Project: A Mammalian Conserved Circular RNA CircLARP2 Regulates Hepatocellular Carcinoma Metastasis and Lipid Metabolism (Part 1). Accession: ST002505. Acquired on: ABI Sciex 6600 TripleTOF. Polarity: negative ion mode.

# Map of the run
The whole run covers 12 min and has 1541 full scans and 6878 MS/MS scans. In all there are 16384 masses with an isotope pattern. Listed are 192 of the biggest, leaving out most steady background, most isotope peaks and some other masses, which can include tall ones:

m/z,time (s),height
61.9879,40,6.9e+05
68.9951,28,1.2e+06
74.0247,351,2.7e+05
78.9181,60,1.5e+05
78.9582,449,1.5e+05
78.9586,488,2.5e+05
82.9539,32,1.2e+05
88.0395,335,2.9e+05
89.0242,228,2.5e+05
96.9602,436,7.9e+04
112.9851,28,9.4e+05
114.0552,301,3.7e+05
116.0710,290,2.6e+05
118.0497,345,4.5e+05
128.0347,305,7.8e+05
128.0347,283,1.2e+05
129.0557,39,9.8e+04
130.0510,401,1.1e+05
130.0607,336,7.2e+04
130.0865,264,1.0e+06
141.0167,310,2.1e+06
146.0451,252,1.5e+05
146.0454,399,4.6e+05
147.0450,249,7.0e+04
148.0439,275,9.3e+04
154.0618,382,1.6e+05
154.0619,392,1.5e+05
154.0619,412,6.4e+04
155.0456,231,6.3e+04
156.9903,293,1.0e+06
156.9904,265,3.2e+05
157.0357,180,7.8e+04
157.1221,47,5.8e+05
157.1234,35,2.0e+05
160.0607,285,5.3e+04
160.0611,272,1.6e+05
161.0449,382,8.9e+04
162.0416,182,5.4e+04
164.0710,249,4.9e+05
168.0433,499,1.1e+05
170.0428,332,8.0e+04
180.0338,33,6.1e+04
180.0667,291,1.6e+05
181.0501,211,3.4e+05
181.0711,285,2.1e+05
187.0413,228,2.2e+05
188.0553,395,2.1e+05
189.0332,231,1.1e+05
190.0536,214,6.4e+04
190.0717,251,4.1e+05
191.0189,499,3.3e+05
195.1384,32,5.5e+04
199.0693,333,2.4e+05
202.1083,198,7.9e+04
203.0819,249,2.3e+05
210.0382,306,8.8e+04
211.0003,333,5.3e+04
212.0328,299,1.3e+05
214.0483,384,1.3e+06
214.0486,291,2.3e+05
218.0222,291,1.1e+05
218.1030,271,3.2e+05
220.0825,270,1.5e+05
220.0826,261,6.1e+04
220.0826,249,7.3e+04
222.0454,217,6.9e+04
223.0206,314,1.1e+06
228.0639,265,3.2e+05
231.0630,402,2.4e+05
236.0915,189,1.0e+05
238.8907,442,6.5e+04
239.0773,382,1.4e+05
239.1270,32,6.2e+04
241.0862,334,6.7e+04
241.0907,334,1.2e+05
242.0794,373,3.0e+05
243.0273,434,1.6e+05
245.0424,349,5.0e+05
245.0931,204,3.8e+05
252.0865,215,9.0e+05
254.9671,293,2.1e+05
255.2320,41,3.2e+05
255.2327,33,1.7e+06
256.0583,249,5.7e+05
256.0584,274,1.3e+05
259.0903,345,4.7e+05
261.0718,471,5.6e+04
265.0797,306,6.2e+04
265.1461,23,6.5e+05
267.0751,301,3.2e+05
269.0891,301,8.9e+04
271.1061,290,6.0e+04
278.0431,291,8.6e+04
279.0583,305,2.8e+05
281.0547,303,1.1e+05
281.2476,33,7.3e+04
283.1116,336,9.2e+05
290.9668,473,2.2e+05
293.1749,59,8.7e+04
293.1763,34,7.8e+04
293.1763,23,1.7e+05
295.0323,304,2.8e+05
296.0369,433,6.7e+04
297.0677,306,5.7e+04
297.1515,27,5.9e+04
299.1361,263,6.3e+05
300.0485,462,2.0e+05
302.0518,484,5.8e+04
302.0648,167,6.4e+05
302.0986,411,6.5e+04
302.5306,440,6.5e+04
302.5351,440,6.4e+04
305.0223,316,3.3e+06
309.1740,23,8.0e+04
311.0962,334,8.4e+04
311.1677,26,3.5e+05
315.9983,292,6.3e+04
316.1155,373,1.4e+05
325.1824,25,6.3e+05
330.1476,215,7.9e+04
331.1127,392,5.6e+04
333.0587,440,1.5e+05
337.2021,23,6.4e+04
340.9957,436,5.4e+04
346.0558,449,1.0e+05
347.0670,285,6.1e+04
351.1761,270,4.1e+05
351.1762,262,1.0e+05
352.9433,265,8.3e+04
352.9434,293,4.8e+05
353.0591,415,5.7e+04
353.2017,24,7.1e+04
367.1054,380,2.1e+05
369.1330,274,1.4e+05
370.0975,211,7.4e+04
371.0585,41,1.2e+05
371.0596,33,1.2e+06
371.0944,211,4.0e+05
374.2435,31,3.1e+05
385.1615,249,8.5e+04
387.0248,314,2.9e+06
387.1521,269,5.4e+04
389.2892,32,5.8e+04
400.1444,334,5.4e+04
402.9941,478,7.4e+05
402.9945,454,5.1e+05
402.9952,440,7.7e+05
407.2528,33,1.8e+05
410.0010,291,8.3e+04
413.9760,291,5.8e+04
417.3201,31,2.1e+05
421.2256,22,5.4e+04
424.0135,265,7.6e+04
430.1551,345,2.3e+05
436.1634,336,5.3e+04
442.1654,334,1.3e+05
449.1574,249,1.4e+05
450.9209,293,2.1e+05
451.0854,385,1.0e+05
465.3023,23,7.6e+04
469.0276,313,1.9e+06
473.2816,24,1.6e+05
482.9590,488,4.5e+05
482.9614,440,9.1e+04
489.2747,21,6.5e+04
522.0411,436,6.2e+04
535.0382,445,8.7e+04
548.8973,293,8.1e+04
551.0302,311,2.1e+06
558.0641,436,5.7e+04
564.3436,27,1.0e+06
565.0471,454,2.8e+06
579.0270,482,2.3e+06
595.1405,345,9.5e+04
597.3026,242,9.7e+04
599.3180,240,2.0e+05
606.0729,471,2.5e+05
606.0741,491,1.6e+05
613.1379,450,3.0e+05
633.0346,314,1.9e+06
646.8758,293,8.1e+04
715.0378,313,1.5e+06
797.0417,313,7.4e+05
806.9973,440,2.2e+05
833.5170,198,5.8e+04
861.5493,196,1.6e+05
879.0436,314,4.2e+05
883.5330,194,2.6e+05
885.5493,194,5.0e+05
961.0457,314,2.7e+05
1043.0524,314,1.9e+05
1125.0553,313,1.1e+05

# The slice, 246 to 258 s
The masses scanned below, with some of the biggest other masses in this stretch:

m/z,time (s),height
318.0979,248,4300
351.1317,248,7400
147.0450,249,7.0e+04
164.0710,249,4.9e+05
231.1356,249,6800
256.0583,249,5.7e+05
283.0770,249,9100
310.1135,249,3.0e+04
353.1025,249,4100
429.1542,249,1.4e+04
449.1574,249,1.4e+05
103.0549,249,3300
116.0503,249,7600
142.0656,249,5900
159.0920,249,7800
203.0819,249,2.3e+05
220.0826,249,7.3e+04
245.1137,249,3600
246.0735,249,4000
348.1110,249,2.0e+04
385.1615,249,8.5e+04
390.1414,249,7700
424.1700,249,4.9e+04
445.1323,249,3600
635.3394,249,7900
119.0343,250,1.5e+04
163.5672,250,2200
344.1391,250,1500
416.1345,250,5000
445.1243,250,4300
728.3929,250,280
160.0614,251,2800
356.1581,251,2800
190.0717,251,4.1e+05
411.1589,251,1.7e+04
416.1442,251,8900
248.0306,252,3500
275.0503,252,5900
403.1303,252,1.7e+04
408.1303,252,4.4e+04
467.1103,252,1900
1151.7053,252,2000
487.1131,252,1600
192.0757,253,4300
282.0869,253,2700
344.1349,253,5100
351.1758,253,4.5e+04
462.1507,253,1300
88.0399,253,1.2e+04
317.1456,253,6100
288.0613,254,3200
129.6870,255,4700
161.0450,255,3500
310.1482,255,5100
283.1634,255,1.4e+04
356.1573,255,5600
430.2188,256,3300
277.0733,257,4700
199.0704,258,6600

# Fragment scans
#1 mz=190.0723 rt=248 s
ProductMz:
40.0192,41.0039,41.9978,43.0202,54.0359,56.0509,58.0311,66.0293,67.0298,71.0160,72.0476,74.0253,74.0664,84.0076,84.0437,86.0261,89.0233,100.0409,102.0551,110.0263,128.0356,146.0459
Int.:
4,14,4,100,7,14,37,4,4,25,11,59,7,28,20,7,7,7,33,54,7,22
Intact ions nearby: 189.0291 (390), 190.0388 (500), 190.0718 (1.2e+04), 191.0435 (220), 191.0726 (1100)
Ion C7H12NO5-, likely [M-H]- of C7H13NO5; structure open. Likely class: Carboxylic acids and derivatives.
Assigned peaks:
41.0039 = C2HO- (loss of C5H11NO4)
43.0202 = C2H3O- (loss of C5H9NO4)
54.0359 = C3H4N- (loss of C4H8O5)
56.0509 = C3H6N- (loss of C4H6O5)
58.0311 = C2H4NO- (loss of C5H8O4)
74.0253 = C2H4NO2- (loss of C5H8O3)
84.0076 = C3H2NO2- (loss of C4H10O3)
86.0261 = C3H4NO2- (loss of C4H8O3)
89.0233 = C3H5O3- (loss of C4H7NO2)
100.0409 = C4H6NO2- (loss of C3H6O3)
102.0551 = C4H8NO2- (loss of C3H4O3)
128.0356 = C5H6NO3- (loss of C2H6O2)
146.0459 = C5H8NO4- (loss of C2H4O)
Chance of each structure for C7H13NO5 [M-H]-:
N-lactoylthreonine, CC(O)C(=O)NC(C(=O)O)C(C)O (0.21)
not listed (0.79)

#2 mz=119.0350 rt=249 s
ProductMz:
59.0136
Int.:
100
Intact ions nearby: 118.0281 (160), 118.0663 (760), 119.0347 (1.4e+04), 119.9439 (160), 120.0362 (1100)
The ion is C4H7O4-.
Assigned peaks:
59.0136 = C2H3O2- (loss of C2H4O2)

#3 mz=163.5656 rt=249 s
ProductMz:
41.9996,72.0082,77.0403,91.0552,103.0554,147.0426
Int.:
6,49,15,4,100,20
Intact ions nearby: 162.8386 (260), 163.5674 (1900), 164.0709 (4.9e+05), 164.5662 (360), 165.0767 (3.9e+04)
No confident match or formula. The spectrum may be mixed.

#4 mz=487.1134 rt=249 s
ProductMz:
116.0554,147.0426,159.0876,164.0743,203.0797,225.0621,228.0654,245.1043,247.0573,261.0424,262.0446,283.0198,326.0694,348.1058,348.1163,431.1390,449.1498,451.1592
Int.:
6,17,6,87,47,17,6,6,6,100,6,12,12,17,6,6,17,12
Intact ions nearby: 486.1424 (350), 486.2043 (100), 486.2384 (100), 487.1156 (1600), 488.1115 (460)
Formula candidates: C18H23N4O10S-, score 0.09.

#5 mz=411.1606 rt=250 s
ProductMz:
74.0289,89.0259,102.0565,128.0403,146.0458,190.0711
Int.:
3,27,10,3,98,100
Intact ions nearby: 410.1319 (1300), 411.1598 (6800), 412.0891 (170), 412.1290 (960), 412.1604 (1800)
Formula candidates: C19H27N2O6S-, score 0.27. Small ions: 102.0565 C4H8NO2-.

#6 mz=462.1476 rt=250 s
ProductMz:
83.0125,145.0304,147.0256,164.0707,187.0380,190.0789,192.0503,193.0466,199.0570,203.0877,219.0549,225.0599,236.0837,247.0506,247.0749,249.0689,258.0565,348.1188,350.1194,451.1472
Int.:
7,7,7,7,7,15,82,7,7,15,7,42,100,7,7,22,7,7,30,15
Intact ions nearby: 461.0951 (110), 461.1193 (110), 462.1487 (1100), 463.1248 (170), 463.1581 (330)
No confident match or formula.

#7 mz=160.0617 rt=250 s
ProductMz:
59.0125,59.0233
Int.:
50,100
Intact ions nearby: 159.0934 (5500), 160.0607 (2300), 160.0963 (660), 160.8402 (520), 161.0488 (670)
Ion formula probably C6H10NO4-. This ion alone may not settle the call. Some main peaks are unassigned, so the spectrum may be mixed.

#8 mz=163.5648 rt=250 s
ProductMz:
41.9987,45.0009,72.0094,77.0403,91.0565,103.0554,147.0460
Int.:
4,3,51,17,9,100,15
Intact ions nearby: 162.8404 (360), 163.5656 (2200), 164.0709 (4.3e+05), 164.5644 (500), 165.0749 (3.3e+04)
Unassigned. The spectrum may be mixed.

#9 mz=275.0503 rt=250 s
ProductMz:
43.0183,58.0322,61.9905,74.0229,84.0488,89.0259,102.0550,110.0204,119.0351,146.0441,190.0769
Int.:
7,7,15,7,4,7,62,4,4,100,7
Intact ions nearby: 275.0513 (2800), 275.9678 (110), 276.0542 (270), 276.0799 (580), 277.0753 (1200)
Small ions: 102.0550 C4H8NO2-, 43.0183 C2H3O-.

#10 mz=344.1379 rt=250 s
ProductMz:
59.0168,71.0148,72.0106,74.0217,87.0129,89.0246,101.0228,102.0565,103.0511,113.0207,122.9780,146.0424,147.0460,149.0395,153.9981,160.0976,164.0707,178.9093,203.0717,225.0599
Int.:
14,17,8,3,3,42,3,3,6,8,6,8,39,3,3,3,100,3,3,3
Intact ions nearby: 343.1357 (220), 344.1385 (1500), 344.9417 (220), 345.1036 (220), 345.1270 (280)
The ion is C15H22NO8-.
Assigned peaks:
71.0148 = C3H3O2-
72.0106 = C2H2NO2-
89.0246 = C3H5O3-
147.0460 = C9H7O2- (loss of C6H15NO6)
164.0707 = C9H10NO2- (loss of C6H12O6)
Chance of each structure for C15H23NO8 [M-H]-:
NC(Cc1ccccc1)C(=O)OC(O)C(O)C(O)C(O)C(O)CO (0.34)
O=C(O)C(Cc1ccccc1)NC(O)C(O)C(O)C(O)C(O)CO (0.08)
not listed (0.58)

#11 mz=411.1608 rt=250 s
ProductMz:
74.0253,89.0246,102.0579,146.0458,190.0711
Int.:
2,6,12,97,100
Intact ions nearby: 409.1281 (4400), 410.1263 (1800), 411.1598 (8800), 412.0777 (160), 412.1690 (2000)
Formula candidates: C19H27N2O6S-, score 0.17. Small ions: 89.0246 C3H5O3-.

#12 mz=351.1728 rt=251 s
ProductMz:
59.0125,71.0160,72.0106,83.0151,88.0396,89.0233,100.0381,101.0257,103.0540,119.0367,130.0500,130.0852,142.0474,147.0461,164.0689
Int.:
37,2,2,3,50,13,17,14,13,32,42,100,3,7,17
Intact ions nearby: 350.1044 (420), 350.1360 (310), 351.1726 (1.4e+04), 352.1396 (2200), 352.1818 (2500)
Small ions: 89.0233 C3H5O3-, 88.0396 C3H6NO2-, 59.0125 C2H3O2-.

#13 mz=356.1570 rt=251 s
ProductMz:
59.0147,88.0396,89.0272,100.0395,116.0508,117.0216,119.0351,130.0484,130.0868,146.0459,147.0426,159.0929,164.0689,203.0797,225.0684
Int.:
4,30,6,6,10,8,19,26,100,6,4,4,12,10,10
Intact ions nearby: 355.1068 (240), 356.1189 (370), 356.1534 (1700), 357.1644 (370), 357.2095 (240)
Ion formula probably C13H26NO10-. This ion alone may not settle the call.
Assigned peaks:
88.0396 = C3H6NO2-
100.0395 = C4H6NO2-
116.0508 = C8H6N-
119.0351 = C4H7O4-
130.0868 = C6H12NO2-
146.0459 = C5H8NO4-

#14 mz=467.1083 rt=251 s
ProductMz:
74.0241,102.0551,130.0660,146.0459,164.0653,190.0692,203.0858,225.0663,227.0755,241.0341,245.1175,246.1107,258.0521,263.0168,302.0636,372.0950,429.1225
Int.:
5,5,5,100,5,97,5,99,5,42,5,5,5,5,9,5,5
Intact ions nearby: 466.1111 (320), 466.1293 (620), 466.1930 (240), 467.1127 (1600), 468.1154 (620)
Formula candidates: C27H19N2O4S-, score 0.10.

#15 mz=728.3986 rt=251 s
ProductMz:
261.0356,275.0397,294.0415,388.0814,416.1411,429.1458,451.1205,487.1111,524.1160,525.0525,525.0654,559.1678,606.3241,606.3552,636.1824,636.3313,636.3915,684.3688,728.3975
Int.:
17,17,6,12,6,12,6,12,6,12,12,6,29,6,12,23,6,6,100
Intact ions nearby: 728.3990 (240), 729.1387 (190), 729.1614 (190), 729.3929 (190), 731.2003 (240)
Formula candidates: C33H63NO14P-, score 0.15.

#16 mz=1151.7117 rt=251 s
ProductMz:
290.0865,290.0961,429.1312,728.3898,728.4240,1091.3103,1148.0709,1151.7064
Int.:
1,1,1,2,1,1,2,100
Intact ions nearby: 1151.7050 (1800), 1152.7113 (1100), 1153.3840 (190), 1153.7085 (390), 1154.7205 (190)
Ion formula probably C57H103N2O21-.
Assigned peaks:
290.0865 = C11H16NO8-
290.0961 = C22H12N-
728.4240 = C37H62NO13-
1151.7064 = precursor
Chance of each structure for C57H104N2O21 [M-H]-:
GM3 d18:1/16:0, CCCCCCCCCCCCCC=CC(O)C(COC1OC(CO)C(OC2OC(CO)C(O)C(OC3(C(=O)O)CC(O)C(NC(C)=O)C(C(O)C(O)CO)O3)C2O)C(O)C1O)NC(=O)CCCCCCCCCCCCCCC (0.42)
not listed (0.58)

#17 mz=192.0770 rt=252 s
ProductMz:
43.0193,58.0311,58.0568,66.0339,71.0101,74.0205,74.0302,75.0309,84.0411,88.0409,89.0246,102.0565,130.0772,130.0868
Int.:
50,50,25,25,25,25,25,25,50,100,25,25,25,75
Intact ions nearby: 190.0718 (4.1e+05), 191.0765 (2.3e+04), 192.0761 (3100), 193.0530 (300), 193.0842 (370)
Small ions: 102.0565 C4H8NO2-, 88.0409 C3H6NO2-, 58.0311 C2H4NO-, 43.0193 C2H3O-. The spectrum may be mixed.

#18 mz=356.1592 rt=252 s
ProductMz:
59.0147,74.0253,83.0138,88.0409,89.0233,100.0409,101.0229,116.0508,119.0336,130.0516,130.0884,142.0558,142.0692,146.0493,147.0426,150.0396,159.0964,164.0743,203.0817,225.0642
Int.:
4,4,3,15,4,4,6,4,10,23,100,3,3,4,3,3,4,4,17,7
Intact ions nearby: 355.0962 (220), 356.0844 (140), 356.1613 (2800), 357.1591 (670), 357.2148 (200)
Ion formula probably C13H26NO10-. This ion alone may not settle the call.
Assigned peaks:
59.0147 = C2H3O2-
74.0253 = C2H4NO2-
88.0409 = C3H6NO2-
89.0233 = C3H5O3-
100.0409 = C4H6NO2-
101.0229 = C4H5O3-
116.0508 = C8H6N-
119.0336 = C4H7O4-
130.0516 = C5H8NO3-
130.0884 = C6H12NO2-

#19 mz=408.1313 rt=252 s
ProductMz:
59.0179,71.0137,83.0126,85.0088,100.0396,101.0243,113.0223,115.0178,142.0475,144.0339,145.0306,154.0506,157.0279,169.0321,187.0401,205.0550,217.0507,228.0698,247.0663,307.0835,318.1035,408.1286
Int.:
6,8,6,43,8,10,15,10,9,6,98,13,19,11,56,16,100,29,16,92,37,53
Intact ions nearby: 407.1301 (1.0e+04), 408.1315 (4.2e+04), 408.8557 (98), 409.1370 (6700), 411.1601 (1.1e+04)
Precursor loses C6H12O6 to 228.0698. Small ions: 71.0137 C3H3O2-.

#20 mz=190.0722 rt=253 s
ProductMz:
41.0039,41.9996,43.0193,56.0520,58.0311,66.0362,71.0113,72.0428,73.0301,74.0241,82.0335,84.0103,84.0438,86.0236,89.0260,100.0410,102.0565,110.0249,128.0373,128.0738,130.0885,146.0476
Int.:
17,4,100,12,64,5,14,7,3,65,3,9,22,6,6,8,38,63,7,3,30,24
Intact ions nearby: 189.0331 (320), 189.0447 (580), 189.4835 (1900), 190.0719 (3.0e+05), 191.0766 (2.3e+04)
[M-H]- of C7H13NO5; best candidate, uncertain: N-lactoylthreonine, CC(O)C(=O)NC(C(=O)O)C(C)O. Likely class: Carboxylic acids and derivatives.
Assigned peaks:
41.0039 = C2HO- (loss of C5H11NO4)
43.0193 = C2H3O- (loss of C5H9NO4)
56.0520 = C3H6N- (loss of C4H6O5)
58.0311 = C2H4NO- (loss of C5H8O4)
66.0362 = C4H4N- (loss of C3H8O5)
74.0241 = C2H4NO2- (loss of C5H8O3)
84.0103 = C3H2NO2- (loss of C4H10O3)
86.0236 = C3H4NO2- (loss of C4H8O3)
89.0260 = C3H5O3- (loss of C4H7NO2)
100.0410 = C4H6NO2- (loss of C3H6O3)
102.0565 = C4H8NO2- (loss of C3H4O3)
110.0249 = C5H4NO2-
Chance of each structure for C7H13NO5 [M-H]-:
N-lactoylthreonine, CC(O)C(=O)NC(C(=O)O)C(C)O (0.52)
not listed (0.48)

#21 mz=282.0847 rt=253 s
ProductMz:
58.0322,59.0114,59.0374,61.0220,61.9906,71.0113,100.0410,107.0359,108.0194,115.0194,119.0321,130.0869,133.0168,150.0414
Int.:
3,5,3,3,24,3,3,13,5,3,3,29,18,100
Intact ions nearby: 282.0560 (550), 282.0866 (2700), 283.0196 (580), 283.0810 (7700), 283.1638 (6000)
The ion is C10H12N5O5-.
Assigned peaks:
108.0194 = C4H2N3O- (loss of C6H10N2O4)

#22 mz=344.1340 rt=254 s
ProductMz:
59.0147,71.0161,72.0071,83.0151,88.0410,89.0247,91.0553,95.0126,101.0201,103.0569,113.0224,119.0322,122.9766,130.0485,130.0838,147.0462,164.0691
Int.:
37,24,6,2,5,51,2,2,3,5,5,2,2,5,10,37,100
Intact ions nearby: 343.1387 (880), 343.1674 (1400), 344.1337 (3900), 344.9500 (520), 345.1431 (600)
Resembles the [M-H]- spectrum of Hydroxytyrosol 1-O-glucoside (OCC1OC(OCCc2ccc(O)c(O)c2)C(O)C(O)C1O, m/z 315.1085); the precursor differs by +CH3N. Likely C15H23NO8, observed as [M-H]-. Treat the relationship as a lead only.
Assigned peaks:
59.0147 = C2H3O2-
83.0151 = C4H3O2-
88.0410 = C3H6NO2-
89.0247 = C3H5O3-
95.0126 = C5H3O2-

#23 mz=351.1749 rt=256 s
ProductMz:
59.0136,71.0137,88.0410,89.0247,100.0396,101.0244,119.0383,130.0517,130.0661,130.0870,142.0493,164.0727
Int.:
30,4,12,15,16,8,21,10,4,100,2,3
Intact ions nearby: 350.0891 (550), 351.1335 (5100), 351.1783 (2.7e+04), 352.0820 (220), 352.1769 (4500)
Formula candidates: C18H27N2O3S-, score 0.36; C14H27N2O8-, score 0.13. Small ions: 101.0244 C4H5O3-, 88.0410 C3H6NO2-, 59.0136 C2H3O2-.

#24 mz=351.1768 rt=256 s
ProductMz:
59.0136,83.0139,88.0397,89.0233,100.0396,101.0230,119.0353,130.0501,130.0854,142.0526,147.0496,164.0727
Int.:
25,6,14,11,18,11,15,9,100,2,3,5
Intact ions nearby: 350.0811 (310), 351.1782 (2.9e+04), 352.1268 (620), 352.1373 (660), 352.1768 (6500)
Small ions: 89.0233 C3H5O3-, 88.0397 C3H6NO2-, 83.0139 C4H3O2-, 59.0136 C2H3O2-.

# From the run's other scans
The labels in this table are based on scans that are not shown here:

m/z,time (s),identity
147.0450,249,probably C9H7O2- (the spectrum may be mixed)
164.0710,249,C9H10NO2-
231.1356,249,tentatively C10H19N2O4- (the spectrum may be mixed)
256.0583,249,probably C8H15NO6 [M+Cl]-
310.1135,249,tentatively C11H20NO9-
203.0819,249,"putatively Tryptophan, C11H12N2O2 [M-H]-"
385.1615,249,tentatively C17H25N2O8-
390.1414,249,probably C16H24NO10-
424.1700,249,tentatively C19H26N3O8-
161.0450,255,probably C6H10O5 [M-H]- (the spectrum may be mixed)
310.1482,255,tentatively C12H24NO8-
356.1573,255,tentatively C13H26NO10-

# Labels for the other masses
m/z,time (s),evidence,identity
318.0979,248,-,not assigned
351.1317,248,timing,probably [2M+Na-2H]- of the molecule that gives 164.0710 (C9H11NO2)
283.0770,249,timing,probably [M+NO3]- of the molecule that gives 256.0583 (C8H15NO6)
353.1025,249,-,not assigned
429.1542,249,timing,probably [2M+Na-2H]- of the molecule that gives 203.0819 (putatively Tryptophan)
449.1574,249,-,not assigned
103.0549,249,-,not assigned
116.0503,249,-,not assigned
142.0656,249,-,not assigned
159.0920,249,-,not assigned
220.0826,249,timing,probably [M-H]- of the molecule that gives 256.0583 (C8H15NO6)
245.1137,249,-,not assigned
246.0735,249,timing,probably [M-H+CH3COONa]- of the molecule that gives 164.0710 (C9H11NO2)
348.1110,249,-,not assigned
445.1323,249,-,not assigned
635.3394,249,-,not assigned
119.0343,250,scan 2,C4H7O4-
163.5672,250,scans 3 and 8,not assigned
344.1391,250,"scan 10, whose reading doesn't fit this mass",not assigned
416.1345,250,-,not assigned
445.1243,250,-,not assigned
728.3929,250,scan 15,not assigned
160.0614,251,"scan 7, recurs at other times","tentatively C6H10NO4- (the spectrum may be mixed) (perhaps background, or a peak's tail)"
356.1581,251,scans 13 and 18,tentatively C13H26NO10-
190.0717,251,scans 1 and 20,"tentatively N-lactoylthreonine, C7H13NO5 [M-H]-"
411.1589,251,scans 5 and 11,not assigned
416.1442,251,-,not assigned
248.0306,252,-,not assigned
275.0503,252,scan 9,not assigned
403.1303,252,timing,probably [2M+Na-2H]- of the molecule that gives 190.0717 (tentatively N-lactoylthreonine)
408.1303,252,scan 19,not assigned
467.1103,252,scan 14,not assigned
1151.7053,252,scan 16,tentatively C57H103N2O21-
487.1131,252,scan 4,not assigned
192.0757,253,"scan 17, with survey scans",probably an isotope peak of 190.0717
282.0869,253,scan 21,C10H12N5O5-
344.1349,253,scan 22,probably C15H23NO8 [M-H]-
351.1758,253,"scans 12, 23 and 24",not assigned
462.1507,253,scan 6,not assigned
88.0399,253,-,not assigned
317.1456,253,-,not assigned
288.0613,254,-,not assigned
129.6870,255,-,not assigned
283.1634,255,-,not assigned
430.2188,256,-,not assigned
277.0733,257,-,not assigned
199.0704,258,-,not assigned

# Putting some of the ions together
- At 249 s, 3 masses probably come from one molecule, C8H15NO6: 256.0583 [M+Cl]-, 220.0826 [M-H]- and 283.0770 [M+NO3]-.
- At 249 s, 3 masses probably come from one molecule, C9H11NO2: 164.0710 [M-H]-, 246.0735 [M-H+CH3COONa]- and 351.1317 [2M+Na-2H]-.
- At 249 s, 2 masses probably come from one molecule, putatively Tryptophan (C11H12N2O2): 203.0819 [M-H]- and 429.1542 [2M+Na-2H]-.
- At 251 s, 2 masses probably come from one molecule, tentatively N-lactoylthreonine (C7H13NO5): 190.0717 [M-H]- and 403.1303 [2M+Na-2H]-.